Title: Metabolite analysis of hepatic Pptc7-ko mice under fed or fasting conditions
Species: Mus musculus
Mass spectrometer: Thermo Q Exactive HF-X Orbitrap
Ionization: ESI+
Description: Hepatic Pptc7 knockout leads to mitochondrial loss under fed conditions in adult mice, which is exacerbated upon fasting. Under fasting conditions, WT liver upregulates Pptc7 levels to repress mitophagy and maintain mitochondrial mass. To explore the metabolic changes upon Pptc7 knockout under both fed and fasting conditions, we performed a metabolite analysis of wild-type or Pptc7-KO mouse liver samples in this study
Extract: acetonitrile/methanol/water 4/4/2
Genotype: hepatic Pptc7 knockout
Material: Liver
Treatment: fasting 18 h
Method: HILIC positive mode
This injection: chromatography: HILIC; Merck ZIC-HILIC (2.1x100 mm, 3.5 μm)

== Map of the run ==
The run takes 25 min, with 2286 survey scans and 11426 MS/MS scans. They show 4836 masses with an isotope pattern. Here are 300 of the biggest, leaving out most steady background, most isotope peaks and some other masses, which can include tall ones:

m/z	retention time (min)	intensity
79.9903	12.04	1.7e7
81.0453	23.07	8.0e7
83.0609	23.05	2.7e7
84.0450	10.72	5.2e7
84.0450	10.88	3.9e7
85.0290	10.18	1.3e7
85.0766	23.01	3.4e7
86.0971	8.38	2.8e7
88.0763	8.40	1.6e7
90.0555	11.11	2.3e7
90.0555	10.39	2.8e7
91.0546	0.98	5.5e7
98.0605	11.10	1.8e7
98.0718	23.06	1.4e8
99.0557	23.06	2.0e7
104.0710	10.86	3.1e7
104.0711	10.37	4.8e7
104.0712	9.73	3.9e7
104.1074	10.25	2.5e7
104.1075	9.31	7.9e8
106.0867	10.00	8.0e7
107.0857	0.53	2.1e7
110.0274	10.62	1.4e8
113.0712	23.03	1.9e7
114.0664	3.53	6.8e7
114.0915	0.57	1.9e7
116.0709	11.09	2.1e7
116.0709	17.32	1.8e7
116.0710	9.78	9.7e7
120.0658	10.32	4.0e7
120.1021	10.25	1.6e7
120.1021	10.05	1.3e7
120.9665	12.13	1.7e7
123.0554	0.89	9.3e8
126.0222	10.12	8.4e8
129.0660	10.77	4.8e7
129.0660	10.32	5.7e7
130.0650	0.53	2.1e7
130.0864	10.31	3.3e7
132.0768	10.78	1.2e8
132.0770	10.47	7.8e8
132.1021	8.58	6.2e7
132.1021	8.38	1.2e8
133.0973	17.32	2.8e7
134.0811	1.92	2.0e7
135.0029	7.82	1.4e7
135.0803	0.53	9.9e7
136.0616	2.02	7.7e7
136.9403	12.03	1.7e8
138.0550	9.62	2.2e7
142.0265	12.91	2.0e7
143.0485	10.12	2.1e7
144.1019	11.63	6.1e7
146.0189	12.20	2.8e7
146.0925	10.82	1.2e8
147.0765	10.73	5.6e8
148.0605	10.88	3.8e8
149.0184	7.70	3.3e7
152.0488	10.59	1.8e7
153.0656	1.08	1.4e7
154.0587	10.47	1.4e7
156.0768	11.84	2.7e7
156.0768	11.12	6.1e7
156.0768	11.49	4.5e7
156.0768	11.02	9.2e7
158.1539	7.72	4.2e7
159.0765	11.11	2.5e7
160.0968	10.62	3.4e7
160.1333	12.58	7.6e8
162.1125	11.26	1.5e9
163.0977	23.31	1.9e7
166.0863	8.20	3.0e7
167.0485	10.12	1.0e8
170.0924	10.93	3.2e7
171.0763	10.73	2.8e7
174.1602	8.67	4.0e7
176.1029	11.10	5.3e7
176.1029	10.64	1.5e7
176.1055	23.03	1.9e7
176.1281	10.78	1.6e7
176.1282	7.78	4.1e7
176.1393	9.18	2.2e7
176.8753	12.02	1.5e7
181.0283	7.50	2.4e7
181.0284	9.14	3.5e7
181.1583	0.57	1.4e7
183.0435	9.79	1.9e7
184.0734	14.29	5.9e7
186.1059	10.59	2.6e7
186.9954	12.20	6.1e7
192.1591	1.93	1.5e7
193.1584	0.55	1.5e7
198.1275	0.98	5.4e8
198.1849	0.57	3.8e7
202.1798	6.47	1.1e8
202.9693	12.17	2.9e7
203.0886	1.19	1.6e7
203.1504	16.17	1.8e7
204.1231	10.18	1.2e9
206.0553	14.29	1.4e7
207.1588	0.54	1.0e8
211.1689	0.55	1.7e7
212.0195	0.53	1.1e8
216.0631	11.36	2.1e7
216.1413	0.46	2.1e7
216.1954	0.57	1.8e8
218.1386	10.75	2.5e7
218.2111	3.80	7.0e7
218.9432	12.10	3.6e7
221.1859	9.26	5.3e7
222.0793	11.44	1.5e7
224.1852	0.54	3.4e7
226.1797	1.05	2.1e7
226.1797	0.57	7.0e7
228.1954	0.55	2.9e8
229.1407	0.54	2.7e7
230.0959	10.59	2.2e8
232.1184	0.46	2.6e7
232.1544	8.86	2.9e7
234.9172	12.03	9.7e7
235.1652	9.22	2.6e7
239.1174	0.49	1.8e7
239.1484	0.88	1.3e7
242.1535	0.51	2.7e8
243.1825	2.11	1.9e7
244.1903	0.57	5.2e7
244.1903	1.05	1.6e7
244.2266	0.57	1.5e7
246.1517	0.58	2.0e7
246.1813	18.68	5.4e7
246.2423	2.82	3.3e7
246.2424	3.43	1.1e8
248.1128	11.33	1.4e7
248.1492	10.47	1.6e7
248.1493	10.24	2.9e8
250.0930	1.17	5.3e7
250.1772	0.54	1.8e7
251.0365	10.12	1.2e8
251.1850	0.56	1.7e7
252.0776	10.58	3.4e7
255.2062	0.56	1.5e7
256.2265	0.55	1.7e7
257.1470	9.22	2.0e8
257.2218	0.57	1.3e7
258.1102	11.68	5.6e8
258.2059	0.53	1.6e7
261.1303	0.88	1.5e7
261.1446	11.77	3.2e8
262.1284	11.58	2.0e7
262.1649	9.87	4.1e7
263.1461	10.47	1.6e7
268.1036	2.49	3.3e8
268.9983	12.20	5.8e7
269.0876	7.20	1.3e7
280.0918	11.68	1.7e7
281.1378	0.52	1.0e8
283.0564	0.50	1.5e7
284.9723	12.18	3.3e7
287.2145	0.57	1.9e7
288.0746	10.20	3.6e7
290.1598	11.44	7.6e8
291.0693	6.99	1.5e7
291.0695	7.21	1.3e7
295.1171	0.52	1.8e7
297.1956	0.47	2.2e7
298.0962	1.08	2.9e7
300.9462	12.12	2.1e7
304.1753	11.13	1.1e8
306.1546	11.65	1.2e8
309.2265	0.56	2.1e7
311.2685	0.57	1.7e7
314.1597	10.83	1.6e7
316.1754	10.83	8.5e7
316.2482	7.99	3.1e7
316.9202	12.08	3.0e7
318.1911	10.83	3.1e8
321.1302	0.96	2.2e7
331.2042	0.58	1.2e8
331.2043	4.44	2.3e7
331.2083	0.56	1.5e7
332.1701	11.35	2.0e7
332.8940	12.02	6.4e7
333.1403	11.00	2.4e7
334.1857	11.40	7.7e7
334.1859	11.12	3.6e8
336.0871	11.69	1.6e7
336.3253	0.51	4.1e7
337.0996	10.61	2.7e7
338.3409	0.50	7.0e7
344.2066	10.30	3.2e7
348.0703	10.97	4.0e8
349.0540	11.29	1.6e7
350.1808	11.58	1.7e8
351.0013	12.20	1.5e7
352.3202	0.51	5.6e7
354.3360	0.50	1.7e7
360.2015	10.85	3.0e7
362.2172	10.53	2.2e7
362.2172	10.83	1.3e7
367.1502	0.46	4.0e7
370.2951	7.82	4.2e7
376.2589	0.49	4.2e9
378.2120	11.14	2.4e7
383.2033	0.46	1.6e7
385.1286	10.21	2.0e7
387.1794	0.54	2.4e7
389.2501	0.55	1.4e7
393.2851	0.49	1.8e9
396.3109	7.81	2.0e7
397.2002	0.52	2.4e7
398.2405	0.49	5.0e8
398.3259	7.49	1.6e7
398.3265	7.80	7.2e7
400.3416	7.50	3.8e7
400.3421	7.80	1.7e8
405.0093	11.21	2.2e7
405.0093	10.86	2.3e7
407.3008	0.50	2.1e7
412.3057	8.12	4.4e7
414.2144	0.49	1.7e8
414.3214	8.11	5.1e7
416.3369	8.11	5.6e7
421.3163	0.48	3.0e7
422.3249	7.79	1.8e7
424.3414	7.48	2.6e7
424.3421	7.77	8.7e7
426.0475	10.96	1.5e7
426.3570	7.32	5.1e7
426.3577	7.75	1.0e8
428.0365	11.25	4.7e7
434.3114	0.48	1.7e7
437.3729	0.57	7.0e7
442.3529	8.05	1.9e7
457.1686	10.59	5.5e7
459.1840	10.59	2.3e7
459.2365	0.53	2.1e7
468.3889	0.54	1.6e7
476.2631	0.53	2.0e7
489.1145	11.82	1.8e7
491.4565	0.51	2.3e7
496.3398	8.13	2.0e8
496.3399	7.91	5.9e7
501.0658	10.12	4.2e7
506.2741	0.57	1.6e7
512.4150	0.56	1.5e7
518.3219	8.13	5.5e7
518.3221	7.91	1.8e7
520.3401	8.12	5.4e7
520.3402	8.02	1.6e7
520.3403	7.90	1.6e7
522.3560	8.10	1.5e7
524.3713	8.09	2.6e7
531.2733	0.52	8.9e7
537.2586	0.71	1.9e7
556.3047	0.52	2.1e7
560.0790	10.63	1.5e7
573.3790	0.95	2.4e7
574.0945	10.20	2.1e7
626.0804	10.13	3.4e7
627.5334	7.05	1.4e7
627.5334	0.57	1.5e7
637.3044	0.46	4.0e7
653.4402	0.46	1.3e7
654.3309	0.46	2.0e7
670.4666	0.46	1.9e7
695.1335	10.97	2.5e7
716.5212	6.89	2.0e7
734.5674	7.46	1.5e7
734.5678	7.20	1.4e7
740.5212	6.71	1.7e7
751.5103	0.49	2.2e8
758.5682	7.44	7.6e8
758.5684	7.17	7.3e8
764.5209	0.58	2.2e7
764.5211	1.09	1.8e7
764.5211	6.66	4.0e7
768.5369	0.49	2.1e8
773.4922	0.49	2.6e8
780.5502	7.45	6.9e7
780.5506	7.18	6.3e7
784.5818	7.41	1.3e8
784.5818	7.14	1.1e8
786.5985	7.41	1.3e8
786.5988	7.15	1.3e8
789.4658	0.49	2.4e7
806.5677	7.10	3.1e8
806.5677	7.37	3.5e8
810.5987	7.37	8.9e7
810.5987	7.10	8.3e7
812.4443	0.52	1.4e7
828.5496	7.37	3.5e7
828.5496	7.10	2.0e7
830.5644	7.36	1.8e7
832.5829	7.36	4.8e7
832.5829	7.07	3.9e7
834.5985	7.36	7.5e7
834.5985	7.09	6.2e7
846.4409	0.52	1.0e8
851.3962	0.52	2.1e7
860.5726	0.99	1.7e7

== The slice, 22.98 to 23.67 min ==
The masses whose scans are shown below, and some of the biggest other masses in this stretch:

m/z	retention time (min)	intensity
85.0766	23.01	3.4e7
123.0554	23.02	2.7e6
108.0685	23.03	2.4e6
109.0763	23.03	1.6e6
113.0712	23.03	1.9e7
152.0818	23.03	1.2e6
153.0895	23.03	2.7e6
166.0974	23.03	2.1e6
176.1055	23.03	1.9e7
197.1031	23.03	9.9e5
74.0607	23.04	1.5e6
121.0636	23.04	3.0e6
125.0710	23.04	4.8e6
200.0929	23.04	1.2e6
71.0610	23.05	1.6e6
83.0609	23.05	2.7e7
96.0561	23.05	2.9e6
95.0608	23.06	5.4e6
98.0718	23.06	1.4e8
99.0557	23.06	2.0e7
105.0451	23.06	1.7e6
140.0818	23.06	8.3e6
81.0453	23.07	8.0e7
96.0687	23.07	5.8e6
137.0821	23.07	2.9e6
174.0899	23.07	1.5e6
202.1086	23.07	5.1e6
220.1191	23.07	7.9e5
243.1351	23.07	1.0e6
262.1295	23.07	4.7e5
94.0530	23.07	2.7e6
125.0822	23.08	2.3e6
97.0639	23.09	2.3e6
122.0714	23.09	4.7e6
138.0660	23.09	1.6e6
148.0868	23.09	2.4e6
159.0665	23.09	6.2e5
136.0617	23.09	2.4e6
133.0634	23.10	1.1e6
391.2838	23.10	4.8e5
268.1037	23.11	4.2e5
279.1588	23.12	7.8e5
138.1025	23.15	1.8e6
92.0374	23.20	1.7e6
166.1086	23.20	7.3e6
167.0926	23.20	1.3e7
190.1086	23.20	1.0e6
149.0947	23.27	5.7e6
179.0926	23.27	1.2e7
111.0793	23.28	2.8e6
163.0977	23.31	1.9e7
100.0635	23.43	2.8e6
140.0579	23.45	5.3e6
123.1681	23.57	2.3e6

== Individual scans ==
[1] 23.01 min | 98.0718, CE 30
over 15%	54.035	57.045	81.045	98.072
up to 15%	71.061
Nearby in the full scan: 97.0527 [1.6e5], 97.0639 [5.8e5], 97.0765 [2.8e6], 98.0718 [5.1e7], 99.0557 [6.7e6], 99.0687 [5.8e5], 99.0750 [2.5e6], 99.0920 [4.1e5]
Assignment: Likely formula C4H7N3 ([M+H]+, ion C4H8N3+). Estimated probability 0.84.
Annotated peaks: 54.035 = C3H4N+ | 57.045 = C2H5N2+ | 81.045 = C4H5N2+ | 98.072 = C4H8N3+ precursor

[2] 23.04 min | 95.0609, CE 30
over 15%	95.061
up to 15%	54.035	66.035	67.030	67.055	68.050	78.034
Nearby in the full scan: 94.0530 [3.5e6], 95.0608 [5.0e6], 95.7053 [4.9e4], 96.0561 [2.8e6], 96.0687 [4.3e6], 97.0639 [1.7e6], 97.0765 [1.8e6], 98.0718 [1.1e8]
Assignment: The ion is C5H7N2+. Estimated probability 1.00. Class: Organonitrogen compounds.
Annotated peaks: 54.035 = C3H4N+ | 66.035 = C4H4N+ | 67.030 = C3H3N2+ | 68.050 = C4H6N+ | 78.034 = C5H4N+ | 95.061 = C5H7N2+ precursor

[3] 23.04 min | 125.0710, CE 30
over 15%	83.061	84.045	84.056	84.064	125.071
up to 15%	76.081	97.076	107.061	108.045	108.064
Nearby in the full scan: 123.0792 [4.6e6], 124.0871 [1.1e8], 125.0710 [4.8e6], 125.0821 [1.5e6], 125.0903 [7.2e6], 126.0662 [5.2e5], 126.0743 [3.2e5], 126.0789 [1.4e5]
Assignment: Likely formula C6H8N2O ([M+H]+, ion C6H9N2O+). Estimated probability 0.92.
Annotated peaks: 83.061 = C4H7N2+ | 84.045 = C4H6NO+ | 97.076 = C5H9N2+ | 107.061 = C6H7N2+ | 108.045 = C6H6NO+ | 125.071 = C6H9N2O+ precursor

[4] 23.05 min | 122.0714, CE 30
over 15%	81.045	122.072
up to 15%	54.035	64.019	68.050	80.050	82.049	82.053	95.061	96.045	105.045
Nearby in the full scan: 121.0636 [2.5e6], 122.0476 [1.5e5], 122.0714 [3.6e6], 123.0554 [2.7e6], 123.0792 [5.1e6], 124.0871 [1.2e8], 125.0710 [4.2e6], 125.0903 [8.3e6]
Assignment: The ion is C6H8N3+. Estimated probability 1.00.
Annotated peaks: 54.035 = C3H4N+ | 64.019 = C4H2N+ | 68.050 = C4H6N+ | 80.050 = C5H6N+ | 81.045 = C4H5N2+ | 95.061 = C5H7N2+ | 105.045 = C6H5N2+ | 122.072 = C6H8N3+ precursor

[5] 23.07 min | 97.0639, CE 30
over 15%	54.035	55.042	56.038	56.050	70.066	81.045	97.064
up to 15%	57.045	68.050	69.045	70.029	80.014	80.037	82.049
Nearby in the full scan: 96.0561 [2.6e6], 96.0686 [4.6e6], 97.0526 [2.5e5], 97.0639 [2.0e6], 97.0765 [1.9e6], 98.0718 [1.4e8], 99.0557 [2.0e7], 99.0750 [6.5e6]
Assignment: Fragments with one fitting formula: 81.045 C4H5N2+, 69.045 C3H5N2+, 57.045 C2H5N2+, 56.050 C3H6N+, 54.035 C3H4N+. The spectrum may be mixed.

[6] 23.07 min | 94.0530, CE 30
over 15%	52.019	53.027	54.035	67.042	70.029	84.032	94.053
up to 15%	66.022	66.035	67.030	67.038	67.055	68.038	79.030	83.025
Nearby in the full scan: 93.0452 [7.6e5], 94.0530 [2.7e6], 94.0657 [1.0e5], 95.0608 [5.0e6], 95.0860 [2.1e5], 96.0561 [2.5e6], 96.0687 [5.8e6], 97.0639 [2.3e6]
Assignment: Losses from the precursor: HCN to 67.042. Fragments with one fitting formula: 79.030 C4H3N2+, 67.030 C3H3N2+, 66.035 C4H4N+, 54.035 C3H4N+, 52.019 C3H2N+.

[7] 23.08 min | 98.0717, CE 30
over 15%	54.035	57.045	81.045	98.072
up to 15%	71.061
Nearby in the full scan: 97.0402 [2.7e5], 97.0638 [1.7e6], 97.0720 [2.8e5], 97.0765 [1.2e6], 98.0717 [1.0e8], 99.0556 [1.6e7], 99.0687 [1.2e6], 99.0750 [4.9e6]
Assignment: Likely formula C4H7N3 ([M+H]+, ion C4H8N3+). Estimated probability 0.84.
Annotated peaks: 54.035 = C3H4N+ | 57.045 = C2H5N2+ | 81.045 = C4H5N2+ | 98.072 = C4H8N3+ precursor

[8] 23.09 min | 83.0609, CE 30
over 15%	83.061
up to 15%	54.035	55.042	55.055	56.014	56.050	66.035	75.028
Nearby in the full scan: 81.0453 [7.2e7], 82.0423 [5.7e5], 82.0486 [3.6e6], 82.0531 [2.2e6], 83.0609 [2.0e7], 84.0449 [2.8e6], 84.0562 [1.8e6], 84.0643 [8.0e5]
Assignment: Best ion formula, uncertain: C4H7N2+. Estimated probability 0.80.
Candidates for C4H6N2 [M+H]+, with the chance of each: Fomepizole, Cc1cn[nH]c1 (0.31) | propanimidoyl cyanide, CCC(=N)C#N (0.07) | 4-methylimidazole, Cc1cnc[nH]1 (0.06) | 2-Methylimidazole, Cc1ncc[nH]1 (0.05) | none of these (0.51)
Annotated peaks: 54.035 = C3H4N+ | 56.050 = C3H6N+ | 66.035 = C4H4N+ | 83.061 = C4H7N2+ precursor

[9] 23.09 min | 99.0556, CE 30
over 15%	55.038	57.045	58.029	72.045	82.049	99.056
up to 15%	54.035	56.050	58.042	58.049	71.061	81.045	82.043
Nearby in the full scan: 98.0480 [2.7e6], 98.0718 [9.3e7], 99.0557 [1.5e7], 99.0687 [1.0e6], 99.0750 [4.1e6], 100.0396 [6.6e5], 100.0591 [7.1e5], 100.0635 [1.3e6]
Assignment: The ion is C4H7N2O+. Another ion of the same compound would help confirm this.

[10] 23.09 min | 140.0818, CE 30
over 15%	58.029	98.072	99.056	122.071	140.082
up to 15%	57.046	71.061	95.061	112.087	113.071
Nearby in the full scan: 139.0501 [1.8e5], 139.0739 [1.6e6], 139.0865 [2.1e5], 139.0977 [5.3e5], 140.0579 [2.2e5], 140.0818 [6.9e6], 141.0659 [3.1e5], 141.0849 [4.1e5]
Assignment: Likely formula C6H9N3O ([M+H]+, ion C6H10N3O+). Estimated probability 0.99. Class: Organonitrogen compounds.
Candidates for C6H9N3O [M+H]+, with the chance of each: N-(1-methylpyrazol-4-yl)acetamide, CC(=O)Nc1cnn(C)c1 (0.07) | N-(2-methyl-1H-imidazol-5-yl)acetamide, CC(=O)Nc1cnc(C)[nH]1 (0.06) | none of these (0.87)
Annotated peaks: 57.046 = C2H5N2+ | 58.029 = C2H4NO+ | 95.061 = C5H7N2+ | 98.072 = C4H8N3+ | 99.056 = C4H7N2O+ | 112.087 = C5H10N3+ | 113.071 = C5H9N2O+ | 122.071 = C6H8N3+ | 140.082 = C6H10N3O+ precursor

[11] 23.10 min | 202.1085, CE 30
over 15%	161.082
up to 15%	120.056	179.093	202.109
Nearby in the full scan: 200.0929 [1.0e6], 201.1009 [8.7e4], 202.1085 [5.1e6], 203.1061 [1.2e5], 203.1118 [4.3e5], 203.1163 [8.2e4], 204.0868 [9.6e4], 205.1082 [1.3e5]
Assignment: The ion is C10H12N5+. Estimated probability 1.00.
Annotated peaks: 120.056 = C6H6N3+ | 161.082 = C8H9N4+ | 202.109 = C10H12N5+ precursor

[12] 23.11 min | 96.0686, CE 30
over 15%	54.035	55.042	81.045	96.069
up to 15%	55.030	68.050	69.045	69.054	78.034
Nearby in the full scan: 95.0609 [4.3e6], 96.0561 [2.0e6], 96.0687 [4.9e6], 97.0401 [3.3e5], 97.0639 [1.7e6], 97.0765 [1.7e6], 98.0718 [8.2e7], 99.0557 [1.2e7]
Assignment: Fragments with one fitting formula: 81.045 C4H5N2+, 69.045 C3H5N2+, 68.050 C4H6N+, 55.030 C2H3N2+, 54.035 C3H4N+.

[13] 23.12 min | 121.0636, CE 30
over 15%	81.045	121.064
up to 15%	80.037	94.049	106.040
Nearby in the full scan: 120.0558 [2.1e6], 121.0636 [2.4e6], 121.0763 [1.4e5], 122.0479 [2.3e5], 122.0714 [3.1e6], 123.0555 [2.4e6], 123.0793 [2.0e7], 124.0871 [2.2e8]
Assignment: Fragments with one fitting formula: 106.040 C5H4N3+, 81.045 C4H5N2+.

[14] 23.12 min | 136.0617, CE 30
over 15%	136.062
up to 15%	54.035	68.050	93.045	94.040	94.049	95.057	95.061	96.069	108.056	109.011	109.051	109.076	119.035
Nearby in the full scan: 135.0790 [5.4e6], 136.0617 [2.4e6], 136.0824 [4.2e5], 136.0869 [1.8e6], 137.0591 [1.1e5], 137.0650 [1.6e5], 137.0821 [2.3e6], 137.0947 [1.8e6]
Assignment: The ion is C5H6N5+. This scan alone may not settle the call. The spectrum may be mixed.

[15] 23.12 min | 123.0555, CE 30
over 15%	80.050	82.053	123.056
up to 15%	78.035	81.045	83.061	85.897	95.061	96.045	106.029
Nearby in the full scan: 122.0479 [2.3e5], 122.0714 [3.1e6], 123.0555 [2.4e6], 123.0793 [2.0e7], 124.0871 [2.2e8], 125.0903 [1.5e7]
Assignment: [M+H]+ of C6H6N2O, probably Nicotinamide, NC(=O)c1cccnc1. Estimated probability 0.88. Class: Pyridines and derivatives. The spectrum may be mixed.
Candidates for C6H6N2O [M+H]+, with the chance of each: Nicotinamide, NC(=O)c1cccnc1 (0.88) | none of these (0.12)
Annotated peaks: 78.035 = C5H4N+ | 80.050 = C5H6N+ | 95.061 = C5H7N2+ | 96.045 = C5H6NO+ | 106.029 = C6H4NO+ | 123.056 = C6H7N2O+ precursor

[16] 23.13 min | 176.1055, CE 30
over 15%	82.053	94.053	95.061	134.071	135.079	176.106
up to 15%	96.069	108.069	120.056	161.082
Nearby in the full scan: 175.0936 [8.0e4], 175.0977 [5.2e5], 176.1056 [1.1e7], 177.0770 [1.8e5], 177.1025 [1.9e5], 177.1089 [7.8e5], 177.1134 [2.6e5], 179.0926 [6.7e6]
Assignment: Fragments with one fitting formula: 134.071 C7H8N3+, 120.056 C6H6N3+.

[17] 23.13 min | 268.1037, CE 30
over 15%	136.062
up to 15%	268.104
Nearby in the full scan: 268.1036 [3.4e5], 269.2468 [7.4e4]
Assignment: Adenosine, Nc1ncnc2c1ncn2C1OC(CO)C(O)C1O; C10H13N5O4, [M+H]+. No standard was run. Estimated probability 0.90. Class: Purine nucleosides.
Candidates for C10H13N5O4 [M+H]+, with the chance of each: Adenosine, Nc1ncnc2c1ncn2C1OC(CO)C(O)C1O (0.90) | none of these (0.10)
Annotated peaks: 136.062 = C5H6N5+ protonated adenine | 268.104 = C10H14N5O4+ precursor

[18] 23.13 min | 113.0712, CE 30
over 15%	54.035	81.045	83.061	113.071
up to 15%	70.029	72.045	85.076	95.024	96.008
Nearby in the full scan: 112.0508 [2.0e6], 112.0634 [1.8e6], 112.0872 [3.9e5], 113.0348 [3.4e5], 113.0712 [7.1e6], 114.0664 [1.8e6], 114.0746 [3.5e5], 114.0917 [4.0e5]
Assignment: Likely formula C5H8N2O ([M+H]+, ion C5H9N2O+). Estimated probability 0.89.
Candidates for C5H8N2O [M+H]+, with the chance of each: 4-(methoxymethyl)-1H-pyrazole, COCc1cn[nH]c1 (0.07) | 2-methoxy-1,2-dihydropyrazine, COC1C=NC=CN1 (0.05) | none of these (0.88)
Annotated peaks: 54.035 = C3H4N+ | 70.029 = C3H4NO+ | 72.045 = C3H6NO+ | 81.045 = C4H5N2+ | 83.061 = C4H7N2+ | 85.076 = C4H9N2+ | 113.071 = C5H9N2O+ precursor

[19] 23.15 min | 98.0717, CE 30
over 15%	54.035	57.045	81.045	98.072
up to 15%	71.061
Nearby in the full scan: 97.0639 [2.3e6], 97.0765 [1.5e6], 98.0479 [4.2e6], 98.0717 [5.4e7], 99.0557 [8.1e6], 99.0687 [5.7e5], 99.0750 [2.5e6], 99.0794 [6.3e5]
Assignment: Likely formula C4H7N3 ([M+H]+, ion C4H8N3+). Estimated probability 0.84.
Annotated peaks: 54.035 = C3H4N+ | 57.045 = C2H5N2+ | 81.045 = C4H5N2+ | 98.072 = C4H8N3+ precursor

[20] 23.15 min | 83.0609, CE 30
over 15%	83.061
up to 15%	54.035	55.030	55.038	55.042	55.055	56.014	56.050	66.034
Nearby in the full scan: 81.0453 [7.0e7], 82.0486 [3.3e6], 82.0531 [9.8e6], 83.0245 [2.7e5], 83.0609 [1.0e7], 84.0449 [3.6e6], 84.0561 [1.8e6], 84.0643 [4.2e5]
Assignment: Appears at about the same time as scan 18, whose fragments include this mass, so it may be a piece broken off in the ion source. From this scan alone: Best ion formula, uncertain: C4H7N2+. Estimated probability 0.80.
Candidates for C4H6N2 [M+H]+, with the chance of each: Fomepizole, Cc1cn[nH]c1 (0.31) | propanimidoyl cyanide, CCC(=N)C#N (0.07) | 4-methylimidazole, Cc1cnc[nH]1 (0.06) | 2-Methylimidazole, Cc1ncc[nH]1 (0.05) | none of these (0.51)
Annotated peaks: 54.035 = C3H4N+ | 55.030 = C2H3N2+ | 56.050 = C3H6N+ | 66.034 = C4H4N+ | 83.061 = C4H7N2+ precursor

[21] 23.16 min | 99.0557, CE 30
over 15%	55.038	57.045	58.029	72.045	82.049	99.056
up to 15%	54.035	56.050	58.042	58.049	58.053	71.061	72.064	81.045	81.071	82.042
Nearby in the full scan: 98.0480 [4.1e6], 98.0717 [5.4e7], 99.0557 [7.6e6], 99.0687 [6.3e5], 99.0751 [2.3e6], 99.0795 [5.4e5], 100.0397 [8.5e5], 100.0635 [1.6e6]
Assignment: The ion is C4H7N2O+. Another ion of the same compound would help confirm this.

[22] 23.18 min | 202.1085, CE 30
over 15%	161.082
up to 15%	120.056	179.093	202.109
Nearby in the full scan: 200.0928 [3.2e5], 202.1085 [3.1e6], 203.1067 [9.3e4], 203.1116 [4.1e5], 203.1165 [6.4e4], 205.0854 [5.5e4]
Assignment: The ion is C10H12N5+. Estimated probability 1.00.
Annotated peaks: 120.056 = C6H6N3+ | 161.082 = C8H9N4+ | 202.109 = C10H12N5+ precursor

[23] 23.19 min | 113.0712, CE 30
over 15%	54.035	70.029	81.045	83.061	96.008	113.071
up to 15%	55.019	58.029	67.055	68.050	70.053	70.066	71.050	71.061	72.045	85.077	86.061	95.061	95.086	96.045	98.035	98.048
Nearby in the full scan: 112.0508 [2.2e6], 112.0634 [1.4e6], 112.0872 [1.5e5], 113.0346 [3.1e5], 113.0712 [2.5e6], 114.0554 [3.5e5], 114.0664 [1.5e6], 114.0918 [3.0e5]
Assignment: Likely formula C5H8N2O ([M+H]+, ion C5H9N2O+). Estimated probability 0.88.
Candidates for C5H8N2O [M+H]+, with the chance of each: 4-(methoxymethyl)-1H-pyrazole, COCc1cn[nH]c1 (0.07) | 2-methoxy-1,2-dihydropyrazine, COC1C=NC=CN1 (0.05) | none of these (0.88)
Annotated peaks: 54.035 = C3H4N+ | 58.029 = C2H4NO+ | 68.050 = C4H6N+ | 70.029 = C3H4NO+ | 70.066 = C4H8N+ | 71.050 = C4H7O+ | 71.061 = C3H7N2+ | 72.045 = C3H6NO+ | 81.045 = C4H5N2+ | 83.061 = C4H7N2+ | 85.077 = C4H9N2+ | 86.061 = C4H8NO+ | 96.045 = C5H6NO+ | 113.071 = C5H9N2O+ precursor

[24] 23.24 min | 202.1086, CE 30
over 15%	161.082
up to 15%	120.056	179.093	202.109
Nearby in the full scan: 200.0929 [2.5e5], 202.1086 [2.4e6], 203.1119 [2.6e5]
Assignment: The ion is C10H12N5+. Estimated probability 0.99.
Annotated peaks: 120.056 = C6H6N3+ | 161.082 = C8H9N4+ | 202.109 = C10H12N5+ precursor

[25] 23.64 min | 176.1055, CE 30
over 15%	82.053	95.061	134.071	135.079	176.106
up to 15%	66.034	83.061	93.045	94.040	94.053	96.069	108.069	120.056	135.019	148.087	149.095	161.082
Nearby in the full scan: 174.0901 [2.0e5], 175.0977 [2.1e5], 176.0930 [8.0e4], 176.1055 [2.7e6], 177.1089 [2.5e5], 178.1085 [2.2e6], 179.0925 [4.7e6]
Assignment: Fragments with one fitting formula: 134.071 C7H8N3+, 120.056 C6H6N3+, 66.034 C4H4N+.

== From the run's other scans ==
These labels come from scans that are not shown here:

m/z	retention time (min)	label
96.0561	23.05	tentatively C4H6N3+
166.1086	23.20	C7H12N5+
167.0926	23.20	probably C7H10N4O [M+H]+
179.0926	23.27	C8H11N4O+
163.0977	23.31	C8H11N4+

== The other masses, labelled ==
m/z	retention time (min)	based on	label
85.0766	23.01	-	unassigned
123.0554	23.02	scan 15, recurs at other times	likely Nicotinamide, C6H6N2O [M+H]+ (the spectrum may be mixed) (perhaps background, or a peak's tail)
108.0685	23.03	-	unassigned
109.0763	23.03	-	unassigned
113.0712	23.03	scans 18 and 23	probably C5H8N2O [M+H]+
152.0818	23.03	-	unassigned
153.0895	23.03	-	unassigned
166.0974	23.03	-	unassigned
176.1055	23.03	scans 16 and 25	unassigned
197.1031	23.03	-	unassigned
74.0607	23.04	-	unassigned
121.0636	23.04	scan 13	unassigned
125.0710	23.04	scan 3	probably C6H8N2O [M+H]+
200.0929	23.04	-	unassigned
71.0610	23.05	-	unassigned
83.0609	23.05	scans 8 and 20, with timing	C4H7N2+, probably an in-source fragment of the molecule that gives 113.0712 (C5H8N2O)
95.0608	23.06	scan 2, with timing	C5H7N2+, probably an in-source fragment of the molecule that gives 122.0714 (C6H7N3)
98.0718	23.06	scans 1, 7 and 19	probably C4H7N3 [M+H]+
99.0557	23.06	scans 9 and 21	probably C4H7N2O+
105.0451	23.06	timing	probably [M+H-NH3]+ of the molecule that gives 122.0714 (C6H7N3)
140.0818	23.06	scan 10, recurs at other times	probably C6H9N3O [M+H]+ (perhaps background, or a peak's tail)
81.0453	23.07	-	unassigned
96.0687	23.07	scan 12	unassigned
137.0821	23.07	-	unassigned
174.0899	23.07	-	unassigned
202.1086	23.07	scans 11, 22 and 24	C10H12N5+
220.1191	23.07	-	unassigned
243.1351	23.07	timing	probably [2M+H]+ of the molecule that gives 122.0714 (C6H7N3)
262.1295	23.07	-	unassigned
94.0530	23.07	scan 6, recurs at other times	unassigned (perhaps background, or a peak's tail)
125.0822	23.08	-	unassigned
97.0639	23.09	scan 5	unassigned
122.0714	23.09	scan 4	C6H8N3+, which with 243.1351, 105.0451 and 95.0608 fits [M+H]+ of C6H7N3
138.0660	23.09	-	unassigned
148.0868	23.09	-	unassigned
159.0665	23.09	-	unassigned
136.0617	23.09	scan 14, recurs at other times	probably C5H6N5+ (the spectrum may be mixed) (perhaps background, or a peak's tail)
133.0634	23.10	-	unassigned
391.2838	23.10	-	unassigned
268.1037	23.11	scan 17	Adenosine, C10H13N5O4 [M+H]+
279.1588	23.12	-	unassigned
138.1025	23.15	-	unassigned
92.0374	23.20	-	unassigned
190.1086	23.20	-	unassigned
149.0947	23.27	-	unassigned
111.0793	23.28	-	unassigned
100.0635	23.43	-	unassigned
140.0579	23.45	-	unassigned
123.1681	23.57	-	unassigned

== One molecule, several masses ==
- At 23.03 min, 2 masses probably come from one molecule, C5H8N2O: 113.0712 [M+H]+ and 83.0609 fragment.
- At 23.09 min, 4 masses probably come from one molecule, C6H7N3: 122.0714 [M+H]+, 243.1351 [2M+H]+, 105.0451 [M+H-NH3]+ and 95.0608 fragment.